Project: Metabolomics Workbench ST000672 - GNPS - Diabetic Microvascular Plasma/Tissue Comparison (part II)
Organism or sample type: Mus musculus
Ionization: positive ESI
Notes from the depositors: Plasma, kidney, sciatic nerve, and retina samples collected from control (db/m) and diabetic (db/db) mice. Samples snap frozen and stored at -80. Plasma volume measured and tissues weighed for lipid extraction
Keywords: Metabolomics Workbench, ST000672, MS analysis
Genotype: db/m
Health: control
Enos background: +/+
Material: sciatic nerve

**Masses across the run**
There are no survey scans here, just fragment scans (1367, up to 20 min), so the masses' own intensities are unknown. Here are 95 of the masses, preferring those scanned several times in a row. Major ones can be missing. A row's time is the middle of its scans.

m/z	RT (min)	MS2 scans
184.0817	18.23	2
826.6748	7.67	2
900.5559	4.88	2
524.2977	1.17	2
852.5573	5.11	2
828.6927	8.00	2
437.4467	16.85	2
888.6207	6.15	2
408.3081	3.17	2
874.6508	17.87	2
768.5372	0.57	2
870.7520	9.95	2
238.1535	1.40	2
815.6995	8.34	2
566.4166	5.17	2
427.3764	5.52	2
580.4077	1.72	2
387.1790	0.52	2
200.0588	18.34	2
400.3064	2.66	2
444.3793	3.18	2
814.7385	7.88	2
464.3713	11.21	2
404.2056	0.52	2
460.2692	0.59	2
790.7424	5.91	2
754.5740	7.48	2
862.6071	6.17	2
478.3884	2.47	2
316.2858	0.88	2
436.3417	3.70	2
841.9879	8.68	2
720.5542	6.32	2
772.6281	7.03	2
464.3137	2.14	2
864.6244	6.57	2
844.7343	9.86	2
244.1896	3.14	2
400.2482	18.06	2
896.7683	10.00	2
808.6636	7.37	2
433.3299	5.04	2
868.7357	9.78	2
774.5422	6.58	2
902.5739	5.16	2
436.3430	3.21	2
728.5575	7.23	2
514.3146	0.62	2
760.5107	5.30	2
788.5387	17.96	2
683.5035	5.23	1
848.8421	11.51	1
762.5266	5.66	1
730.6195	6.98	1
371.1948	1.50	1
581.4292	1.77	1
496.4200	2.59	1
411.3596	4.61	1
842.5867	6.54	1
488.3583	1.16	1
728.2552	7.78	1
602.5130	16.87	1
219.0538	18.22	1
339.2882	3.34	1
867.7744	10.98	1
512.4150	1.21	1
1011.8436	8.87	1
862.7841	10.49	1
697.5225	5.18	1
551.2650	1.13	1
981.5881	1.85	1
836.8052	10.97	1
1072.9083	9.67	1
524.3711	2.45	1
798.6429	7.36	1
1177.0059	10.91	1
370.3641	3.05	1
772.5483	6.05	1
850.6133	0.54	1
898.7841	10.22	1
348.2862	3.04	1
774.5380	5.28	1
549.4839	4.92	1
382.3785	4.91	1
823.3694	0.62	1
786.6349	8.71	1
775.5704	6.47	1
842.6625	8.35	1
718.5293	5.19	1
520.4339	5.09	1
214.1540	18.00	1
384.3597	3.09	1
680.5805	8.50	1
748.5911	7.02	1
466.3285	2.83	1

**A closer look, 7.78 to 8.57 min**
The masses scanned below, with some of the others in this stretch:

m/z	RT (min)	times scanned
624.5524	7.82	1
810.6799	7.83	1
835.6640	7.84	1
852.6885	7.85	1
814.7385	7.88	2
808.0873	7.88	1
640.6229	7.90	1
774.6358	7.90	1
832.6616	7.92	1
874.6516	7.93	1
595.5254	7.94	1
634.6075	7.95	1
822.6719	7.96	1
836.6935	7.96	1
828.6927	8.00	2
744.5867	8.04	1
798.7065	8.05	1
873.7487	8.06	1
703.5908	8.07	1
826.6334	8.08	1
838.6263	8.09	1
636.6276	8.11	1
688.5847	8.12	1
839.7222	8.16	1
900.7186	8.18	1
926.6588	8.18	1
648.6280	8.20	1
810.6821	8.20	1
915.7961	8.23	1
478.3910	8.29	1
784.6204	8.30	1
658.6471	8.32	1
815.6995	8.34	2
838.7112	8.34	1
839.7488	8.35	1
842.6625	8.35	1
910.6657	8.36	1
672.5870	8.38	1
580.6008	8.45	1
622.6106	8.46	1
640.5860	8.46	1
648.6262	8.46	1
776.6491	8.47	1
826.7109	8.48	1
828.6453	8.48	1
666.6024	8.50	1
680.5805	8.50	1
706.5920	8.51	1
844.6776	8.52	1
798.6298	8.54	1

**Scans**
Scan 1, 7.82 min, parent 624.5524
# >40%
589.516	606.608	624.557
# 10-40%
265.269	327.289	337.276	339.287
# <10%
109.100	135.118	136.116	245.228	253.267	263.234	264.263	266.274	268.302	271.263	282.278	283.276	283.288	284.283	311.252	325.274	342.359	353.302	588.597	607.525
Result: Ion formula C38H74NO5+; adduct and structure open.
Peak formulas, by exact mass:
- 325.274: C20H37O3+
- 327.289: C20H39O3+
- 337.276: C24H35N+•
- 339.287: C21H39O3+
- 589.516: C38H69O4+ (H2O + NH3 lost)
- 607.525: C38H71O5+ (NH3 lost)
- 624.557: precursor

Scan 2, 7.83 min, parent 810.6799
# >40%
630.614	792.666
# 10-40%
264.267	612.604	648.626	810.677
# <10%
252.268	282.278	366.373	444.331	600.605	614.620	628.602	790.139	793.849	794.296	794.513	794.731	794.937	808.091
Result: Ion formula C48H92NO8+; adduct and structure open. Likely class: Sphingolipids.
Peak formulas, by exact mass:
- 252.268: C17H34N+
- 264.267: C18H34N+
- 282.278: C18H36NO+
- 600.605: C41H78NO+
- 614.620: C42H80NO+ (C6H12O7 lost)
- 630.614: C42H80NO2+ (C6H12O6 lost)
- 648.626: C42H82NO3+ (C6H10O5 lost)
- 792.666: C48H90NO7+ (H2O lost)
- 810.677: precursor

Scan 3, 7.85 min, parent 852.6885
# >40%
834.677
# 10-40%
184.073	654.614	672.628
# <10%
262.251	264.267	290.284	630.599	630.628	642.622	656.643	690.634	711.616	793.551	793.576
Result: Likely formula C50H93NO9 ([M+H]+, ion C50H94NO9+).
Peak formulas, by exact mass:
- 264.267: C18H34N+
- 672.628: C44H82NO3+ (C6H12O6 lost)
- 711.616: C43H83O7+ (C7H11NO2 lost)
- 834.677: C50H92NO8+ (H2O lost)

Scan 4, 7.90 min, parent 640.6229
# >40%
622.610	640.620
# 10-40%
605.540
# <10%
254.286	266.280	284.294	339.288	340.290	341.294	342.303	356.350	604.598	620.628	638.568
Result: Likely formula C40H81NO4 ([M+H]+, ion C40H82NO4+).
Peak formulas, by exact mass:
- 284.294: C18H38NO+
- 339.288: C21H39O3+
- 356.350: C22H46NO2+
- 622.610: C40H80NO3+ (H2O lost)
- 640.620: precursor

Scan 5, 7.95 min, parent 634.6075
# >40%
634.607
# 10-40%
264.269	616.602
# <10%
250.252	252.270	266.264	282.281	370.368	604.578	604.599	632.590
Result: C41H79NO3, [M+H]+: Cer 18:1;O2/23:1 or an isomer (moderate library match).
Peak formulas, by exact mass:
- 264.269: C18H34N+
- 370.368: C23H48NO2+
- 604.599: C40H78NO2+ (CH2O lost)
- 616.602: C41H78NO2+ (H2O lost)
- 634.607: precursor

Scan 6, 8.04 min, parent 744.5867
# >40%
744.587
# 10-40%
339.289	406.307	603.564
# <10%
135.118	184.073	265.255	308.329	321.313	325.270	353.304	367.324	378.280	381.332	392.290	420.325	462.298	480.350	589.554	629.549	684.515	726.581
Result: Ion formula C42H83NO7P+; adduct and structure open. Likely class: Glycerophospholipids.
Peak formulas, by exact mass:
- 184.073: C5H15NO4P+
- 308.329: C21H42N+
- 321.313: C22H41O+
- 339.289: C21H39O3+
- 353.304: C22H41O3+
- 392.290: C20H43NO4P+
- 406.307: C21H45NO4P+
- 462.298: C23H45NO6P+
- 629.549: C41H73O4+
- 726.581: C42H81NO6P+ (H2O lost)
- 744.587: precursor

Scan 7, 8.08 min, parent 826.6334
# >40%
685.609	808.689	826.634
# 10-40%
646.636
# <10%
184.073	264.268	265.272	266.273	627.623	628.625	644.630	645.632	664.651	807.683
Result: Fragments are those of a phosphatidylethanolamine. Mass fits PE 42:3, C47H88NO8P, as [M+H]+.
Peak formulas, by exact mass:
- 264.268: C18H34N+
- 628.625: C39H82NO4+ (C8H7O4P lost)
- 685.609: C45H81O4+ (C2H8NO4P lost)
- 826.634: precursor

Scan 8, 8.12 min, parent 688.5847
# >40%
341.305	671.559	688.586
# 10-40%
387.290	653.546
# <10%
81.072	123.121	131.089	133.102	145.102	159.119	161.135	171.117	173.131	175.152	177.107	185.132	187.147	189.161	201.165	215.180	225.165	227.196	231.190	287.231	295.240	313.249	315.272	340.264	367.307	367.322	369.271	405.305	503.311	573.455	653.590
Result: diacylglycerol; DG 18:0_22:5; C43H74O5; [M+NH4]+. Double-bond positions are not determined.
Peak formulas, by exact mass:
- 133.102: C10H13+
- 215.180: C16H23+
- 295.240: C22H31+
- 341.305: C21H41O3+
- 367.322: C23H43O3+
- 387.290: C25H39O3+
- 653.546: C43H73O4+ (H2O + NH3 lost)
- 671.559: C43H75O5+ (NH3 lost)
- 688.586: precursor

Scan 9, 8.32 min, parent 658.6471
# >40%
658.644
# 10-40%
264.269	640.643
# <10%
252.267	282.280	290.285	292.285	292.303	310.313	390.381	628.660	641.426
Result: Ion formula probably C42H85NNaO2+. Another ion of the same compound would help confirm this.
Peak formulas, by exact mass:
- 252.267: C17H34N+
- 264.269: C18H34N+
- 282.280: C18H36NO+
- 658.644: precursor

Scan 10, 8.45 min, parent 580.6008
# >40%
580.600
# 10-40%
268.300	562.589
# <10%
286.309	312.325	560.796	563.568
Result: Likely formula C38H77NO2 ([M+H]+, ion C38H78NO2+).
Peak formulas, by exact mass:
- 268.300: C18H38N+
- 286.309: C18H40NO+
- 312.325: C20H42NO+
- 562.589: C38H76NO+ (H2O lost)
- 580.600: precursor
Structure candidates for C38H77NO2 [M+H]+, most likely first:
- N-[(2S,3R)-3-hydroxyoctadecan-2-yl]icosanamide, CCCCCCCCCCCCCCCCCCCC(=O)NC(C)C(O)CCCCCCCCCCCCCCC 29%
- N-(1-hydroxyoctadecan-2-yl)icosanamide, CCCCCCCCCCCCCCCCCCCC(=O)NC(CO)CCCCCCCCCCCCCCCC 10%
- not listed 61%

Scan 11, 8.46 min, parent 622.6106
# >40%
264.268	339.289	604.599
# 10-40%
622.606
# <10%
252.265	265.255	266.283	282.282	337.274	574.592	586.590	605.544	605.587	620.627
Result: Likely formula C40H79NO3 ([M+H]+, ion C40H80NO3+).
Peak formulas, by exact mass:
- 264.268: C18H34N+
- 266.283: C18H36N+
- 339.289: C21H39O3+
- 586.590: C40H76NO+ (2 H2O lost)
- 604.599: C40H78NO2+ (H2O lost)
- 622.606: precursor

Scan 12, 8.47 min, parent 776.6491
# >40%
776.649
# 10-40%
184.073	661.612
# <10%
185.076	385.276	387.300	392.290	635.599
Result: [M+H]+ of PC O-36:0, C44H90NO7P (rule-based lipid annotation).
Peak formulas, by exact mass:
- 184.073: C5H15NO4P+
- 635.599: C41H79O4+
- 661.612: C43H81O4+
- 776.649: precursor

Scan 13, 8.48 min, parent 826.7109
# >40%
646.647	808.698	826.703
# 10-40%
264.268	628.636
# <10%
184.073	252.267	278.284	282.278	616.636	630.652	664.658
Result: Likely formula C49H95NO8 ([M+H]+, ion C49H96NO8+).
Peak formulas, by exact mass:
- 264.268: C18H34N+
- 278.284: C19H36N+
- 628.636: C43H82NO+ (C6H14O7 lost)
- 646.647: C43H84NO2+ (C6H12O6 lost)
- 664.658: C43H86NO3+ (C6H10O5 lost)
- 808.698: C49H94NO7+ (H2O lost)
- 826.703: precursor

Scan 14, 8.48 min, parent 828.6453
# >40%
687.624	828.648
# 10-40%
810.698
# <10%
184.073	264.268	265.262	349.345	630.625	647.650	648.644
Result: phosphatidylethanolamine; PE 42:2; C47H90NO8P; [M+H]+.
Peak formulas, by exact mass:
- 648.644: C46H82N+
- 687.624: C45H83O4+ (C2H8NO4P lost)
- 828.648: precursor

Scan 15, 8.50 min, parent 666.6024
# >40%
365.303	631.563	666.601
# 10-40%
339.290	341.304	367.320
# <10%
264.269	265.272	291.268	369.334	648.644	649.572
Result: Level 3: DG 18:0_20:2 | C41H76O5 | [M+NH4]+.
Peak formulas, by exact mass:
- 339.290: C21H39O3+
- 341.304: C21H41O3+
- 365.303: C23H41O3+
- 367.320: C23H43O3+
- 631.563: C41H75O4+ (H2O + NH3 lost)
- 649.572: C41H77O5+ (NH3 lost)
- 666.601: precursor

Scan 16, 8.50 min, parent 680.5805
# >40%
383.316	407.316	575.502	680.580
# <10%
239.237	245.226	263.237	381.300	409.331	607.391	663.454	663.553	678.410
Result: Likely formula C41H74O6 ([M+NH4]+, ion C41H78NO6+).
Peak formulas, by exact mass:
- 263.237: C18H31O+
- 381.300: C23H41O4+
- 383.316: C23H43O4+
- 407.316: C25H43O4+
- 409.331: C25H45O4+
- 575.502: C37H67O4+ (C4H11NO2 lost)
- 680.580: precursor

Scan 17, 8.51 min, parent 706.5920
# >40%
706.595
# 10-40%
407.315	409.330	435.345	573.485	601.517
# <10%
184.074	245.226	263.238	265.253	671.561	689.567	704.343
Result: Likely formula C43H76O6 ([M+NH4]+, ion C43H80NO6+).
Peak formulas, by exact mass:
- 263.238: C18H31O+
- 407.315: C25H43O4+
- 409.330: C25H45O4+
- 435.345: C27H47O4+
- 573.485: C37H65O4+ (C6H15NO2 lost)
- 601.517: C39H69O4+ (C4H11NO2 lost)
- 689.567: C43H77O6+ (NH3 lost)
- 706.595: precursor

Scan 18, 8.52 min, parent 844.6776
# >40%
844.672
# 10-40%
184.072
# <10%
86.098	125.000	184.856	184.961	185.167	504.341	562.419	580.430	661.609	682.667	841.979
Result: Lipid: PC 40:1 (C48H94NO8P, [M+H]+).
Peak formulas, by exact mass:
- 125.000: C2H6O4P+
- 184.072: C5H15NO4P+
- 580.430: C30H63NO7P+
- 844.672: precursor

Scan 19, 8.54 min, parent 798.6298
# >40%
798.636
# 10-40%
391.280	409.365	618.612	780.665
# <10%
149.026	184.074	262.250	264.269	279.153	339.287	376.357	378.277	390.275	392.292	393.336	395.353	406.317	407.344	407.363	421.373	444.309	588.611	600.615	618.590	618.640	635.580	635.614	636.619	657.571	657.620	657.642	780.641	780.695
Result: Elutes with scan 12, and the two masses fit one molecule, C44H90NO7P, as [M+H]+ there and [M+Na]+ here. Tentatively the lipid PC O-36:0 (C44H90NO7P, [M+Na]+). Another ion of the same compound would help confirm this.
Peak formulas, by exact mass:
- 262.250: C16H33NNa+
- 264.269: C18H34N+
- 395.353: C25H47O3+
- 444.309: C20H47NO7P+
- 798.636: precursor

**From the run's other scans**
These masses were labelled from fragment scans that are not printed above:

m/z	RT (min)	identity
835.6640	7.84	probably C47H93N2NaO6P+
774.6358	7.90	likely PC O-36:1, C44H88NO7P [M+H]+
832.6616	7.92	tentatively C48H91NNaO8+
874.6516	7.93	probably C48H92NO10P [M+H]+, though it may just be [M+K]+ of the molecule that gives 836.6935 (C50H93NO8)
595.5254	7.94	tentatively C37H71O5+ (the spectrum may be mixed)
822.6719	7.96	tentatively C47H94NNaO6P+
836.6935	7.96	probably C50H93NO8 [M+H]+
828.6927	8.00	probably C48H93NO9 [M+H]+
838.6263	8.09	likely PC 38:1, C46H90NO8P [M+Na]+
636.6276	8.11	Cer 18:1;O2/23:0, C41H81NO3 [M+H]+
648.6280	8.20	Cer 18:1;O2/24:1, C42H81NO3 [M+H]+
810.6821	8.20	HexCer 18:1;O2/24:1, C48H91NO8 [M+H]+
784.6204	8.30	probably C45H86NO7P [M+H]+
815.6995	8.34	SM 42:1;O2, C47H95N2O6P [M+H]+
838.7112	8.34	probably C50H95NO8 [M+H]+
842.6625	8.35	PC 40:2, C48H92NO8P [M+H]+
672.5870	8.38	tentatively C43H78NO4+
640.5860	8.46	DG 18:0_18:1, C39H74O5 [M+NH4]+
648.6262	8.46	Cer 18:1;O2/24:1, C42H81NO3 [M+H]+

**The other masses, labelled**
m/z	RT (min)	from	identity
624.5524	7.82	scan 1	C38H74NO5+
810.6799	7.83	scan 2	C48H92NO8+
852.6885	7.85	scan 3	probably C50H93NO9 [M+H]+
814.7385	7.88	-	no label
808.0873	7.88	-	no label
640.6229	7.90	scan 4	probably C40H81NO4 [M+H]+
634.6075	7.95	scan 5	tentatively Cer 18:1;O2/23:1 or an isomer, C41H79NO3 [M+H]+
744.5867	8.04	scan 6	C42H83NO7P+
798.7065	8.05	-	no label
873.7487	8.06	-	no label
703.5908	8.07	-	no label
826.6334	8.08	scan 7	PE 42:3, C47H88NO8P [M+H]+
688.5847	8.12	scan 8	DG 18:0_22:5, C43H74O5 [M+NH4]+
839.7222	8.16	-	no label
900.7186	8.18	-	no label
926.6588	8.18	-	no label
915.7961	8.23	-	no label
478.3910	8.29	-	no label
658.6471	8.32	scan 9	tentatively C42H85NNaO2+
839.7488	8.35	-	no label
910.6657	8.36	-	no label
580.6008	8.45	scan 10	probably C38H77NO2 [M+H]+
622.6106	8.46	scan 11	probably C40H79NO3 [M+H]+
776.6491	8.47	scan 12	PC O-36:0, C44H90NO7P [M+H]+
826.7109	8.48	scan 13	probably C49H95NO8 [M+H]+
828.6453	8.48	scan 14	PE 42:2, C47H90NO8P [M+H]+
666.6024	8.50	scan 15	DG 18:0_20:2, C41H76O5 [M+NH4]+
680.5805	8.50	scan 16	probably C41H74O6 [M+NH4]+
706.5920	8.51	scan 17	probably C43H76O6 [M+NH4]+
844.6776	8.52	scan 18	PC 40:1, C48H94NO8P [M+H]+
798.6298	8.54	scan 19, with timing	probably [M+Na]+ of the molecule that gives 776.6491 (PC O-36:0)

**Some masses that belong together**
- At 8.47 min, 2 masses probably come from one molecule, PC O-36:0 (C44H90NO7P): 776.6491 [M+H]+ and 798.6298 [M+Na]+.